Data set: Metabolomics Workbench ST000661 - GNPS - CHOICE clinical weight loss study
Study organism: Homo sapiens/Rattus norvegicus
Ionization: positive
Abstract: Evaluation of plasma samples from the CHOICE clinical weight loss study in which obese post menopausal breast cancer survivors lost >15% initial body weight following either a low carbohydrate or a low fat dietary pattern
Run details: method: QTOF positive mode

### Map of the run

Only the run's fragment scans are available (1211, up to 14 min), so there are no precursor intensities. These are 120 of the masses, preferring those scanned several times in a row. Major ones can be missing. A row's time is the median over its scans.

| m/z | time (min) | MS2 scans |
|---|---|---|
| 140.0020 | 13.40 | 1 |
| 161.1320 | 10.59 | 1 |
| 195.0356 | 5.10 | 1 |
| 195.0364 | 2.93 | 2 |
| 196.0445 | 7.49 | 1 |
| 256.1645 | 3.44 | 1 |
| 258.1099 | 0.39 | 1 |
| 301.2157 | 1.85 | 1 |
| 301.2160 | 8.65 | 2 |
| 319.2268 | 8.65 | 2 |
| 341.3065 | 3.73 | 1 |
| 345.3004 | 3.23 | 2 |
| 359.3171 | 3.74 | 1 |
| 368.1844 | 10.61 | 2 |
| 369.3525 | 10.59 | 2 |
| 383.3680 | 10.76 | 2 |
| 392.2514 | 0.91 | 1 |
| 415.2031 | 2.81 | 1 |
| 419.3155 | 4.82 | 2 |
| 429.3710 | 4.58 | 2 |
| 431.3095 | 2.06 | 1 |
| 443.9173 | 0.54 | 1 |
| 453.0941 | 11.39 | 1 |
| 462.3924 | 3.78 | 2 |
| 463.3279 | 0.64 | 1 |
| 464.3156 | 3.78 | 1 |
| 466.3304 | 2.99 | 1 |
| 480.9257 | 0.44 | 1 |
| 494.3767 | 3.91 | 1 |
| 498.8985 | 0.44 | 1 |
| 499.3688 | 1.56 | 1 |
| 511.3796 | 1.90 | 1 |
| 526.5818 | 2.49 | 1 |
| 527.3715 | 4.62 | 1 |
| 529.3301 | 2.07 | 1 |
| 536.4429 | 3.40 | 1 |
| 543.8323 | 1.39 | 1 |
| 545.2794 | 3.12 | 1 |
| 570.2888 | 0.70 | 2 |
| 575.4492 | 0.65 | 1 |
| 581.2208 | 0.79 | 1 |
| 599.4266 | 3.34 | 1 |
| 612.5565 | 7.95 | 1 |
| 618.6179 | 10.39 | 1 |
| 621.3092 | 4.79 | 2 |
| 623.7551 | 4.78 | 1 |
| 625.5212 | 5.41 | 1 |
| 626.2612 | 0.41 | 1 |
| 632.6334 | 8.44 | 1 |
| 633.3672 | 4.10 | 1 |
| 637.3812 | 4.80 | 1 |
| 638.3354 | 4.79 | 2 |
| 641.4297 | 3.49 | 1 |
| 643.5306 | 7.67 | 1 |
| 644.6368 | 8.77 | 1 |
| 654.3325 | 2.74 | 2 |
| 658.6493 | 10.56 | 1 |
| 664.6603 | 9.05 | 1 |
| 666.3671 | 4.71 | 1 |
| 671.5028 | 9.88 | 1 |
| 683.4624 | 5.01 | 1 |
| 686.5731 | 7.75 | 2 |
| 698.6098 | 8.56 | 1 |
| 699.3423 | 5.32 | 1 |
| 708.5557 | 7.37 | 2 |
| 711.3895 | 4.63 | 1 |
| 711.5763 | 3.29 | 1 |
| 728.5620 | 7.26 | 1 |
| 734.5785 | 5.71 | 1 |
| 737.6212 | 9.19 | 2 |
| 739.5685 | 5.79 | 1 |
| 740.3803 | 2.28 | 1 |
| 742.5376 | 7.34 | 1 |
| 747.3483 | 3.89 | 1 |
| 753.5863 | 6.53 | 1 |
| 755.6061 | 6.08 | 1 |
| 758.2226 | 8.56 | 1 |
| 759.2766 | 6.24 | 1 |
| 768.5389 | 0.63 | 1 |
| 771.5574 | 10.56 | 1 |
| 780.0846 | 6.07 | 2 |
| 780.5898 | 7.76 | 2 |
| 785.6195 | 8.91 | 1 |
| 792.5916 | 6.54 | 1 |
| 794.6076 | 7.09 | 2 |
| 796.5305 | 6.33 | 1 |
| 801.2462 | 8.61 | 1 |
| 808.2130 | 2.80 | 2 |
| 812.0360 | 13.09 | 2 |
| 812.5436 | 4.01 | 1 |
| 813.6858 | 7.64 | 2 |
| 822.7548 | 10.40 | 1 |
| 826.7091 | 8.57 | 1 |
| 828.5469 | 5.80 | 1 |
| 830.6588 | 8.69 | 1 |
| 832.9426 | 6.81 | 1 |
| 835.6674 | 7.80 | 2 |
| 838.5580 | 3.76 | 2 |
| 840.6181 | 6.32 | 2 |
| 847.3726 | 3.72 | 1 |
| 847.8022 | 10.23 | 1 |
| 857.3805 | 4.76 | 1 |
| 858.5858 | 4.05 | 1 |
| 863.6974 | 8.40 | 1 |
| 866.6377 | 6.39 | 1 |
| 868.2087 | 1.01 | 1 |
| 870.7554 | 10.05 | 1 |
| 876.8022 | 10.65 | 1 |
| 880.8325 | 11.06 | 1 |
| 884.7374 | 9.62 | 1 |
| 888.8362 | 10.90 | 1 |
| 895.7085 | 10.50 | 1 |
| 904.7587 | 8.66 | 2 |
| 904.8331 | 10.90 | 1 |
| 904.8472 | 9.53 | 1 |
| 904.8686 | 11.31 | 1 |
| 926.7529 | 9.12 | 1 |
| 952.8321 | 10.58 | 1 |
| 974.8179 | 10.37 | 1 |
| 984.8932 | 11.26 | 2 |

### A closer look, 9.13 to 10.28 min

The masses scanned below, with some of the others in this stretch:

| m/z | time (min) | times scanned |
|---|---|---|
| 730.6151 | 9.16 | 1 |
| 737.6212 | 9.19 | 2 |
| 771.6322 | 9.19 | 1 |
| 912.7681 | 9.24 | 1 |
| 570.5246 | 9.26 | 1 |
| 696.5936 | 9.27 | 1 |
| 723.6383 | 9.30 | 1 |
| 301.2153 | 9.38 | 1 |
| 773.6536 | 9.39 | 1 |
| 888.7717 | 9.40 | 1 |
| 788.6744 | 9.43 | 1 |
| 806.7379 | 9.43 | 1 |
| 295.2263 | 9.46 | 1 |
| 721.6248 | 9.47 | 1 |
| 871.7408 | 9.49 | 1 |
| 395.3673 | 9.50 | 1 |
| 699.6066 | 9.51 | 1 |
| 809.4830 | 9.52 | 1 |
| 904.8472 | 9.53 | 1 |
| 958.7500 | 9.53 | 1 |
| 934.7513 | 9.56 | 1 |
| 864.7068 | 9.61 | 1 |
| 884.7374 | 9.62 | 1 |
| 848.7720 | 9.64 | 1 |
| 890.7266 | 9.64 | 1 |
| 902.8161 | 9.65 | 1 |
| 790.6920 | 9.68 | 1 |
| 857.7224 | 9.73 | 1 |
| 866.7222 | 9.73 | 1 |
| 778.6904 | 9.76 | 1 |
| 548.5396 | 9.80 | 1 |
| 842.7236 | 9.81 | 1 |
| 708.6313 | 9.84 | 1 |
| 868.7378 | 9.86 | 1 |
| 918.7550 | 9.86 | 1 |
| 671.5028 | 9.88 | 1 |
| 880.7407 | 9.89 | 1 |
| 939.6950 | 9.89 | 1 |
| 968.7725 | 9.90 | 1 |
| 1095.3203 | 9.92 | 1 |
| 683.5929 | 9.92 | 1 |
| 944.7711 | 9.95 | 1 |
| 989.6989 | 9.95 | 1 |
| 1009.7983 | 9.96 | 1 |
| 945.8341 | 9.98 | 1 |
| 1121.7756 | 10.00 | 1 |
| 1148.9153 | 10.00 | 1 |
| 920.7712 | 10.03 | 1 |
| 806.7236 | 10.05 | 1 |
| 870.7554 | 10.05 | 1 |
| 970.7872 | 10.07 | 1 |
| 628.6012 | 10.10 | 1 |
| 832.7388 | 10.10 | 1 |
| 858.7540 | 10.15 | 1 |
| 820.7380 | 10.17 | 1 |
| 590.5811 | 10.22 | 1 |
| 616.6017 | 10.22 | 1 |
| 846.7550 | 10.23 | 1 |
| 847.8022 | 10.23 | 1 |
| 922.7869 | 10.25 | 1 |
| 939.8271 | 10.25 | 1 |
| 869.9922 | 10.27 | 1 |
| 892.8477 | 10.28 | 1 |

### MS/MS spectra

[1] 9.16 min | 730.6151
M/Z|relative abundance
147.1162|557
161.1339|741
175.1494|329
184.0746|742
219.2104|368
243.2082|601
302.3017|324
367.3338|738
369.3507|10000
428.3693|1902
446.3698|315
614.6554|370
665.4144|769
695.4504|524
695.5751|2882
Probably CE 22:6;O, C49H76O3, as [M+NH4]+. This scan alone may not settle the call.
Peak assignments:
147.1162 = C11H15+
369.3507 = C27H45+
695.5751 = C49H75O2+ loss of H2O + NH3

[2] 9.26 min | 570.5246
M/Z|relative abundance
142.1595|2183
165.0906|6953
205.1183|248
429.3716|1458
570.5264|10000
The ion is C38H68NO2+. Class: Prenol lipids.
Peak assignments:
142.1595 = C9H20N+
165.0906 = C10H13O2+
429.3716 = C29H49O2+ loss of C9H19N
570.5264 = C38H68NO2+ (precursor)

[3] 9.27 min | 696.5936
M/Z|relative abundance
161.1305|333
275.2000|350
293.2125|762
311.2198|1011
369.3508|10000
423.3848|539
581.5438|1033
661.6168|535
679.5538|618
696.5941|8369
C45H78NO4+; most likely C45H74O4 as [M+NH4]+. No structure assigned. Class: Steroids and steroid derivatives.
Peak assignments:
293.2125 = C18H29O3+
369.3508 = C27H45+
423.3848 = C27H51O3+
696.5941 = C45H78NO4+ (precursor)

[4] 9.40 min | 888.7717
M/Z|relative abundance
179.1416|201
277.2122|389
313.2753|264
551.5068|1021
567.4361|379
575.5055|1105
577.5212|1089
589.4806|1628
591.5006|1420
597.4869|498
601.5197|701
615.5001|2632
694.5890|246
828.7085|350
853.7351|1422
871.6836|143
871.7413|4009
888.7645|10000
The ion is C55H102NO7+. Class: Glycerolipids.
Peak assignments:
313.2753 = C19H37O3+
575.5055 = C37H67O4+
577.5212 = C37H69O4+
589.4806 = C37H65O5+
591.5006 = C37H67O5+
601.5197 = C39H69O4+
615.5001 = C39H67O5+
828.7085 = C52H94NO6+ loss of C3H8O
871.7413 = C55H99O7+ loss of NH3
888.7645 = C55H102NO7+ (precursor)

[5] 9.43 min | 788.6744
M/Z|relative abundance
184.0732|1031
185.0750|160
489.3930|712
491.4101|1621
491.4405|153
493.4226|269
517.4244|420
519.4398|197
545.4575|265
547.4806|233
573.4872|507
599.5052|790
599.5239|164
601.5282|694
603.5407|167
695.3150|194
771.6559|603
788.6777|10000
Level 4: C49H90NO6+.
Peak assignments:
489.3930 = C31H53O4+
491.4101 = C31H55O4+
517.4244 = C33H57O4+
519.4398 = C33H59O4+
545.4575 = C35H61O4+
573.4872 = C37H65O4+
599.5052 = C39H67O4+ loss of C10H23NO2
599.5239 = C36H71O6+ loss of C13H19N
788.6777 = C49H90NO6+ (precursor)

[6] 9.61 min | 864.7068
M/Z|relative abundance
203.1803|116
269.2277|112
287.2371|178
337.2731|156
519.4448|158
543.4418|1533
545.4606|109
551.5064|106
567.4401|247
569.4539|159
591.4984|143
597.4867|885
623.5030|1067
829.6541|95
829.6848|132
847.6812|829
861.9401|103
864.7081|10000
Lipid: TG 52:8 (C55H90O6, [M+NH4]+). Only the total of carbons and double bonds is known.
Peak assignments:
203.1803 = C15H23+
269.2277 = C20H29+
287.2371 = C20H31O+
337.2731 = C21H37O3+
519.4448 = C36H57NO+•
543.4418 = C35H59O4+
567.4401 = C37H59O4+
591.4984 = C37H67O5+
597.4867 = C39H65O4+
623.5030 = C41H67O4+
847.6812 = C55H91O6+ loss of NH3
864.7081 = C55H94NO6+ (precursor)

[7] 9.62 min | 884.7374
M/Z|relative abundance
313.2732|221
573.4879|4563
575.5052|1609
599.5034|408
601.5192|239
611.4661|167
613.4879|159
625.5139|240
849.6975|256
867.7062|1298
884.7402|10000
Ion formula probably C55H98NO7+.
Peak assignments:
313.2732 = C19H37O3+
573.4879 = C37H65O4+
575.5052 = C37H67O4+
599.5034 = C39H67O4+
601.5192 = C39H69O4+
849.6975 = C55H93O6+ loss of H2O + NH3
867.7062 = C55H95O7+ loss of NH3
884.7402 = C55H98NO7+ (precursor)

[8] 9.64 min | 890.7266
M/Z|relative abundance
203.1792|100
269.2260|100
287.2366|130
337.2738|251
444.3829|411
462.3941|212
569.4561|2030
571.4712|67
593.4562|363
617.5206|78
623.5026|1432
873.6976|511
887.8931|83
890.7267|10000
The ion is C57H96NO6+. Class: Glycerolipids.
Peak assignments:
203.1792 = C15H23+
269.2260 = C20H29+
287.2366 = C20H31O+
337.2738 = C21H37O3+
444.3829 = C29H50NO2+
462.3941 = C29H52NO3+
569.4561 = C37H61O4+
593.4562 = C39H61O4+
623.5026 = C41H67O4+
873.6976 = C57H93O6+ loss of NH3
890.7267 = C57H96NO6+ (precursor)

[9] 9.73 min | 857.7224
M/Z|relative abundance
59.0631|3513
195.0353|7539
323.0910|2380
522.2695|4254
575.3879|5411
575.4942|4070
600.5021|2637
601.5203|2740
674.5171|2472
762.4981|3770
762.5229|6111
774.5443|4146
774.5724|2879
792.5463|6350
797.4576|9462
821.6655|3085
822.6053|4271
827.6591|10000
Ion formula probably C52H98NaO7+. Another ion of the same compound would help confirm this.

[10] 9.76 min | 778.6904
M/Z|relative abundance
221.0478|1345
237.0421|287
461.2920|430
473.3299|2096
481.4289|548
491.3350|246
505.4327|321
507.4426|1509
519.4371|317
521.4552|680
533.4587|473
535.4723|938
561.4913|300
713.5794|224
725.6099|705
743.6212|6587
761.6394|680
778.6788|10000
The ion is C48H92NO6+. This scan alone may not settle the call.

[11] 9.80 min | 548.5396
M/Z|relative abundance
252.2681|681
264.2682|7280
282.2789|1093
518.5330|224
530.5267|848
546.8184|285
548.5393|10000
The fragments point to ceramide: Cer 18:1;O2/18:0, C36H71NO3, [M+H-H2O]+.
Peak assignments:
252.2681 = C17H34N+
264.2682 = C18H34N+
282.2789 = C18H36NO+
548.5393 = C36H70NO2+ (precursor)

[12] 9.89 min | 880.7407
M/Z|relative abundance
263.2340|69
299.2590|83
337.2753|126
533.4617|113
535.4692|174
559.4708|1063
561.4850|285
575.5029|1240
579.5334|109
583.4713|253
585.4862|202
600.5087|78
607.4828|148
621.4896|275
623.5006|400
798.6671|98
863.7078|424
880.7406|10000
triacylglycerol; TG 53:7; C56H94O6; [M+NH4]+.
Peak assignments:
299.2590 = C18H35O3+
337.2753 = C21H37O3+
559.4708 = C36H63O4+
575.5029 = C37H67O4+
579.5334 = C37H71O4+
583.4713 = C38H63O4+
585.4862 = C38H65O4+
607.4828 = C36H65NO6+•
621.4896 = C41H65O4+
880.7406 = C56H98NO6+ (precursor)

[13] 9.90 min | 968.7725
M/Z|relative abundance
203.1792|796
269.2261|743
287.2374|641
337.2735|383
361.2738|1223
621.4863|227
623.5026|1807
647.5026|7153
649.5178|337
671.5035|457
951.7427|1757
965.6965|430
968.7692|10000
triacylglycerol; TG 60:12; C63H98O6; [M+NH4]+.
Peak assignments:
203.1792 = C15H23+
269.2261 = C20H29+
287.2374 = C20H31O+
337.2735 = C21H37O3+
361.2738 = C23H37O3+
623.5026 = C41H67O4+
647.5026 = C43H67O4+
649.5178 = C43H69O4+
671.5035 = C45H67O4+
951.7427 = C63H99O6+ loss of NH3
968.7692 = C63H102NO6+ (precursor)

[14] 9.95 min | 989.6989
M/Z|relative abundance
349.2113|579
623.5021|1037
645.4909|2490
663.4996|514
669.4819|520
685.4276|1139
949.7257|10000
Appears at about the same time as scan 13, and together they fit one molecule, C63H98O6, as [M+NH4]+ there and [M+K]+ here. That would make the ion C63H98KO6+.
Peak assignments:
645.4909 = C43H65O4+
669.4819 = C47H66K+
949.7257 = C63H97O6+ loss of HK

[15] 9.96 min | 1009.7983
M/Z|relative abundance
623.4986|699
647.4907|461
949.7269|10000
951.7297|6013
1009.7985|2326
Ion formula probably C65H105N2O6+. Another ion of the same compound would help confirm this.
Peak assignments:
623.4986 = C36H67N2O6+
949.7269 = C63H97O6+ loss of C2H8N2
951.7297 = C62H97NO6+•
1009.7985 = C65H105N2O6+ (precursor)

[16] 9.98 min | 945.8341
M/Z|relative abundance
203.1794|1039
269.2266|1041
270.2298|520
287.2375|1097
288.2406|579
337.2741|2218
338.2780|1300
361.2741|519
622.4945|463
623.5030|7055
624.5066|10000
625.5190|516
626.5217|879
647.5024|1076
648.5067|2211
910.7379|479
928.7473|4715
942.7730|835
Ion formula probably C59H110NO7+. What was isolated is the M+1 isotope of that ion.

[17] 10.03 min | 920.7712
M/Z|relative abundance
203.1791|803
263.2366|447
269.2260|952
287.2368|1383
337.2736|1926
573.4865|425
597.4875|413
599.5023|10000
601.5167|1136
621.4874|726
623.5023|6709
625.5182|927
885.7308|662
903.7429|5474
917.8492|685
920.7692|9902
[M+NH4]+ of TG 56:8, C59H98O6 (rule-based lipid annotation). Sum composition; the individual chains are not resolved.
Peak assignments:
203.1791 = C15H23+
263.2366 = C18H31O+
269.2260 = C20H29+
287.2368 = C20H31O+
337.2736 = C21H37O3+
573.4865 = C37H65O4+
597.4875 = C39H65O4+
599.5023 = C39H67O4+
601.5167 = C39H69O4+
621.4874 = C41H65O4+
623.5023 = C41H67O4+
625.5182 = C41H69O4+
885.7308 = C59H97O5+ loss of H2O + NH3
903.7429 = C59H99O6+ loss of NH3
920.7692 = C59H102NO6+ (precursor)

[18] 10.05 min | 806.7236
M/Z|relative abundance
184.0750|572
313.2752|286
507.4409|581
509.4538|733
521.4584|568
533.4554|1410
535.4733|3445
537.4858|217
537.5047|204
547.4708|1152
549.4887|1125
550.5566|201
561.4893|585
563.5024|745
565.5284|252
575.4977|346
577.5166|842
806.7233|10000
Level 3: TG 47:2 | C50H92O6 | [M+NH4]+.
Peak assignments:
313.2752 = C19H37O3+
507.4409 = C32H59O4+
521.4584 = C33H61O4+
533.4554 = C34H61O4+
535.4733 = C34H63O4+
537.4858 = C34H65O4+
547.4708 = C35H63O4+
549.4887 = C35H65O4+
550.5566 = C36H72NO2+
561.4893 = C36H65O4+
563.5024 = C36H67O4+
806.7233 = C50H96NO6+ (precursor)

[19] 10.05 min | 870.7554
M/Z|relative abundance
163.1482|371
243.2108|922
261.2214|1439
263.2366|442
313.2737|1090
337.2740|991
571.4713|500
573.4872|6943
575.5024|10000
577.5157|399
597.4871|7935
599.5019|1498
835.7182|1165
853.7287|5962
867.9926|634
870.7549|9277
triacylglycerol; TG 52:5; C55H96O6; [M+NH4]+.
Peak assignments:
243.2108 = C18H27+
261.2214 = C18H29O+
263.2366 = C18H31O+
313.2737 = C19H37O3+
337.2740 = C21H37O3+
571.4713 = C37H63O4+
573.4872 = C37H65O4+
575.5024 = C37H67O4+
597.4871 = C39H65O4+
599.5019 = C39H67O4+
835.7182 = C55H95O5+ loss of H2O + NH3
853.7287 = C55H97O6+ loss of NH3
870.7549 = C55H100NO6+ (precursor)

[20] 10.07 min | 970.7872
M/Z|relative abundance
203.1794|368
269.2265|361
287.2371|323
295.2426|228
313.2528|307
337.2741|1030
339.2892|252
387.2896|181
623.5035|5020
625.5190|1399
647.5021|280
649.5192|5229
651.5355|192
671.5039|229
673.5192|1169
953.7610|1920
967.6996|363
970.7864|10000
Level 3: TG 60:11 | C63H100O6 | [M+NH4]+. Only the total of carbons and double bonds is known.
Peak assignments:
203.1794 = C15H23+
269.2265 = C20H29+
287.2371 = C20H31O+
295.2426 = C22H31+
313.2528 = C22H33O+
337.2741 = C21H37O3+
339.2892 = C21H39O3+
623.5035 = C41H67O4+
625.5190 = C41H69O4+
647.5021 = C43H67O4+
649.5192 = C43H69O4+
671.5039 = C45H67O4+
673.5192 = C45H69O4+
953.7610 = C63H101O6+ loss of NH3
970.7864 = C63H104NO6+ (precursor)

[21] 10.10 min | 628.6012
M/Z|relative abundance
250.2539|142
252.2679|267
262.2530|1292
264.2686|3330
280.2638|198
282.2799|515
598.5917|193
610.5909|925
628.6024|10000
[M+H-H2O]+ of Cer 42:3;O2, C42H79NO3 (rule-based lipid annotation).
Peak assignments:
250.2539 = C17H32N+
252.2679 = C17H34N+
262.2530 = C18H32N+
264.2686 = C18H34N+
280.2638 = C18H34NO+
282.2799 = C18H36NO+
598.5917 = C41H76NO+ loss of CH2O
610.5909 = C42H76NO+ loss of H2O
628.6024 = C42H78NO2+ (precursor)

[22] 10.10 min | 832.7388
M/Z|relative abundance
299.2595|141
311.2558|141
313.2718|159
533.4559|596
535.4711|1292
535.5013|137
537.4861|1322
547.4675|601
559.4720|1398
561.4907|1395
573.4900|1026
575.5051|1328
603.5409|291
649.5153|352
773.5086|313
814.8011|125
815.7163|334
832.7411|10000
The ion is C52H98NO6+. Class: Glycerolipids.
Peak assignments:
299.2595 = C18H35O3+
533.4559 = C34H61O4+
535.4711 = C34H63O4+
537.4861 = C34H65O4+
559.4720 = C36H63O4+
561.4907 = C36H65O4+
573.4900 = C37H65O4+
575.5051 = C37H67O4+
815.7163 = C52H95O6+ loss of NH3
832.7411 = C52H98NO6+ (precursor)

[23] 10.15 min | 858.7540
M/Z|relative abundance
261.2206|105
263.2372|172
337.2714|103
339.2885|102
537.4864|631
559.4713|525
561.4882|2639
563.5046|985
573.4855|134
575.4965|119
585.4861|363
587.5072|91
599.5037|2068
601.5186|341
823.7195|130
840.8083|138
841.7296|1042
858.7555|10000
Lipid: TG 51:4 (C54H96O6, [M+NH4]+).
Peak assignments:
263.2372 = C18H31O+
537.4864 = C34H65O4+
559.4713 = C36H63O4+
561.4882 = C36H65O4+
563.5046 = C36H67O4+
573.4855 = C37H65O4+
585.4861 = C38H65O4+
599.5037 = C39H67O4+
601.5186 = C39H69O4+
823.7195 = C54H95O5+ loss of H2O + NH3
841.7296 = C54H97O6+ loss of NH3
858.7555 = C54H100NO6+ (precursor)

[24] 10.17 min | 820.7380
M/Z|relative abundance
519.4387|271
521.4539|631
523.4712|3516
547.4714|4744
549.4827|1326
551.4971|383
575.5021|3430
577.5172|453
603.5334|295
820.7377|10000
triacylglycerol; TG 48:2; C51H94O6; [M+NH4]+. Only the total of carbons and double bonds is known.
Peak assignments:
523.4712 = C33H63O4+
547.4714 = C35H63O4+
575.5021 = C37H67O4+
577.5172 = C37H69O4+
603.5334 = C39H71O4+
820.7377 = C51H98NO6+ (precursor)

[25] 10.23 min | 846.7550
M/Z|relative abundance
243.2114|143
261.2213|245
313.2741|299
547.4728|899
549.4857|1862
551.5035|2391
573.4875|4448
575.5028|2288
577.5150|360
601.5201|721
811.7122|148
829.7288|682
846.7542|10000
[M+NH4]+ of TG 50:3, C53H96O6 (rule-based lipid annotation). Sum composition; the individual chains are not resolved.
Peak assignments:
261.2213 = C18H29O+
313.2741 = C19H37O3+
547.4728 = C35H63O4+
549.4857 = C35H65O4+
551.5035 = C35H67O4+
573.4875 = C37H65O4+
575.5028 = C37H67O4+
601.5201 = C39H69O4+
829.7288 = C53H97O6+ loss of NH3
846.7542 = C53H100NO6+ (precursor)

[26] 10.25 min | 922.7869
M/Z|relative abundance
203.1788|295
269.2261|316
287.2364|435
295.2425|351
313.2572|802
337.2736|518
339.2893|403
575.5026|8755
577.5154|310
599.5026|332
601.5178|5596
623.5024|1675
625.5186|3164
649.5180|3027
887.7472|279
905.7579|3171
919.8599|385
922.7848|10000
triacylglycerol; TG 56:7; C59H100O6; [M+NH4]+. Sum composition; the individual chains are not resolved.
Peak assignments:
287.2364 = C20H31O+
295.2425 = C22H31+
337.2736 = C21H37O3+
339.2893 = C21H39O3+
575.5026 = C37H67O4+
601.5178 = C39H69O4+
623.5024 = C41H67O4+
625.5186 = C41H69O4+
649.5180 = C43H69O4+
905.7579 = C59H101O6+ loss of NH3
922.7848 = C59H104NO6+ (precursor)

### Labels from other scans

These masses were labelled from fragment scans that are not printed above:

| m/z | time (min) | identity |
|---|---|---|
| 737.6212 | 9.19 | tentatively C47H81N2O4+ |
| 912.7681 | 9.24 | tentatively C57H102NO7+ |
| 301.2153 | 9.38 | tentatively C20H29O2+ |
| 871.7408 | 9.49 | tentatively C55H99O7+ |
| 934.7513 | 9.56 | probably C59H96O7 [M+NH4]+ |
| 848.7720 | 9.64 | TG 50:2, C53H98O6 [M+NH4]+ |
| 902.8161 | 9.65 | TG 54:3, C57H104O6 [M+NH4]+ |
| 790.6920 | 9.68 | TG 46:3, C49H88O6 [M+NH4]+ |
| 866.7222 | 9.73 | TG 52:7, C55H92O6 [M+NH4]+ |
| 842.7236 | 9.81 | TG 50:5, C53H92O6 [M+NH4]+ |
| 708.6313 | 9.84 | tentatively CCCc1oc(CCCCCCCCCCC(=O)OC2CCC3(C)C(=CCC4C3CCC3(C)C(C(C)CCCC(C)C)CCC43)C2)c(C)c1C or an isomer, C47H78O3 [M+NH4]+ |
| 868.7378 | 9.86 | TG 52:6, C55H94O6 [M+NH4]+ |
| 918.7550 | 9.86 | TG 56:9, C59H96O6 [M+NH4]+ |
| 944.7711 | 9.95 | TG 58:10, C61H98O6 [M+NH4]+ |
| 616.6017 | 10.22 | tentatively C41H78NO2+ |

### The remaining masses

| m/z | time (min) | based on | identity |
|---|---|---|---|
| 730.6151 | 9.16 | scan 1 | likely CE 22:6;O, C49H76O3 [M+NH4]+ |
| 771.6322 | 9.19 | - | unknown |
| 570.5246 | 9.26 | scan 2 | C38H68NO2+ |
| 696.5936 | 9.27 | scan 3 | probably C45H74O4 [M+NH4]+ |
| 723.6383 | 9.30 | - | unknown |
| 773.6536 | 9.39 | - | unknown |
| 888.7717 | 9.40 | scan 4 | C55H102NO7+ |
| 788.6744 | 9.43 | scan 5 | C49H90NO6+ |
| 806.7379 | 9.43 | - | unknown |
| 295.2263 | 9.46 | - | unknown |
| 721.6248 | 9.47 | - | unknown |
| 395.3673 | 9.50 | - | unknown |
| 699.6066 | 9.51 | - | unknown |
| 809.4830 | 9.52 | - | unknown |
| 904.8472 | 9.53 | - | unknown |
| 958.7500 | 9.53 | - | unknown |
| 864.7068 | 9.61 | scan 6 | TG 52:8, C55H90O6 [M+NH4]+ |
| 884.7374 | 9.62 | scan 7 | tentatively C55H98NO7+ |
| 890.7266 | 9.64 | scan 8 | C57H96NO6+ |
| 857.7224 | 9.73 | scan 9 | tentatively C52H98NaO7+ |
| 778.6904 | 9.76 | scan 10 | probably C48H92NO6+ |
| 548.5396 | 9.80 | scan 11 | Cer 18:1;O2/18:0, C36H71NO3 [M+H-H2O]+ |
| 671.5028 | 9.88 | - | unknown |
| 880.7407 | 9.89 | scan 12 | TG 53:7, C56H94O6 [M+NH4]+ |
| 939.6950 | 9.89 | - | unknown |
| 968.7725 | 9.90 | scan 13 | TG 60:12, C63H98O6 [M+NH4]+ |
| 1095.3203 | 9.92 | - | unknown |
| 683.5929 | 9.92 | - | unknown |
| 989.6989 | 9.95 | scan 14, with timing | probably [M+K]+ of the molecule that gives 968.7725 (TG 60:12) |
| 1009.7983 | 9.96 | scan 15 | tentatively C65H105N2O6+ |
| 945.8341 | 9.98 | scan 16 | perhaps an isotope peak of C59H110NO7+ |
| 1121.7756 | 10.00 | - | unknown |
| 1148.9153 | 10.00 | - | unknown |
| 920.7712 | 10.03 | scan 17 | TG 56:8, C59H98O6 [M+NH4]+ |
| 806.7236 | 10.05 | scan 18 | TG 47:2, C50H92O6 [M+NH4]+ |
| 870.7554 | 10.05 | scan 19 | TG 52:5, C55H96O6 [M+NH4]+ |
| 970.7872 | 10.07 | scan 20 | TG 60:11, C63H100O6 [M+NH4]+ |
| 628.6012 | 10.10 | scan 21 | Cer 42:3;O2, C42H79NO3 [M+H-H2O]+ |
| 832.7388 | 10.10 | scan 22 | C52H98NO6+ |
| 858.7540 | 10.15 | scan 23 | TG 51:4, C54H96O6 [M+NH4]+ |
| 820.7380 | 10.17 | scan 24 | TG 48:2, C51H94O6 [M+NH4]+ |
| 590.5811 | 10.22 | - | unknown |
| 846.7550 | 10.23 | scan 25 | TG 50:3, C53H96O6 [M+NH4]+ |
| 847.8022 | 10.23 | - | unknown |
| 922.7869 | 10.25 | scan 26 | TG 56:7, C59H100O6 [M+NH4]+ |
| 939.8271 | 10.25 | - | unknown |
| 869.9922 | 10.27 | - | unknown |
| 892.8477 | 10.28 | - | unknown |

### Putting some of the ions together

- At 9.90 min, 2 masses probably come from one molecule, TG 60:12 (C63H98O6): 968.7725 [M+NH4]+ and 989.6989 [M+K]+.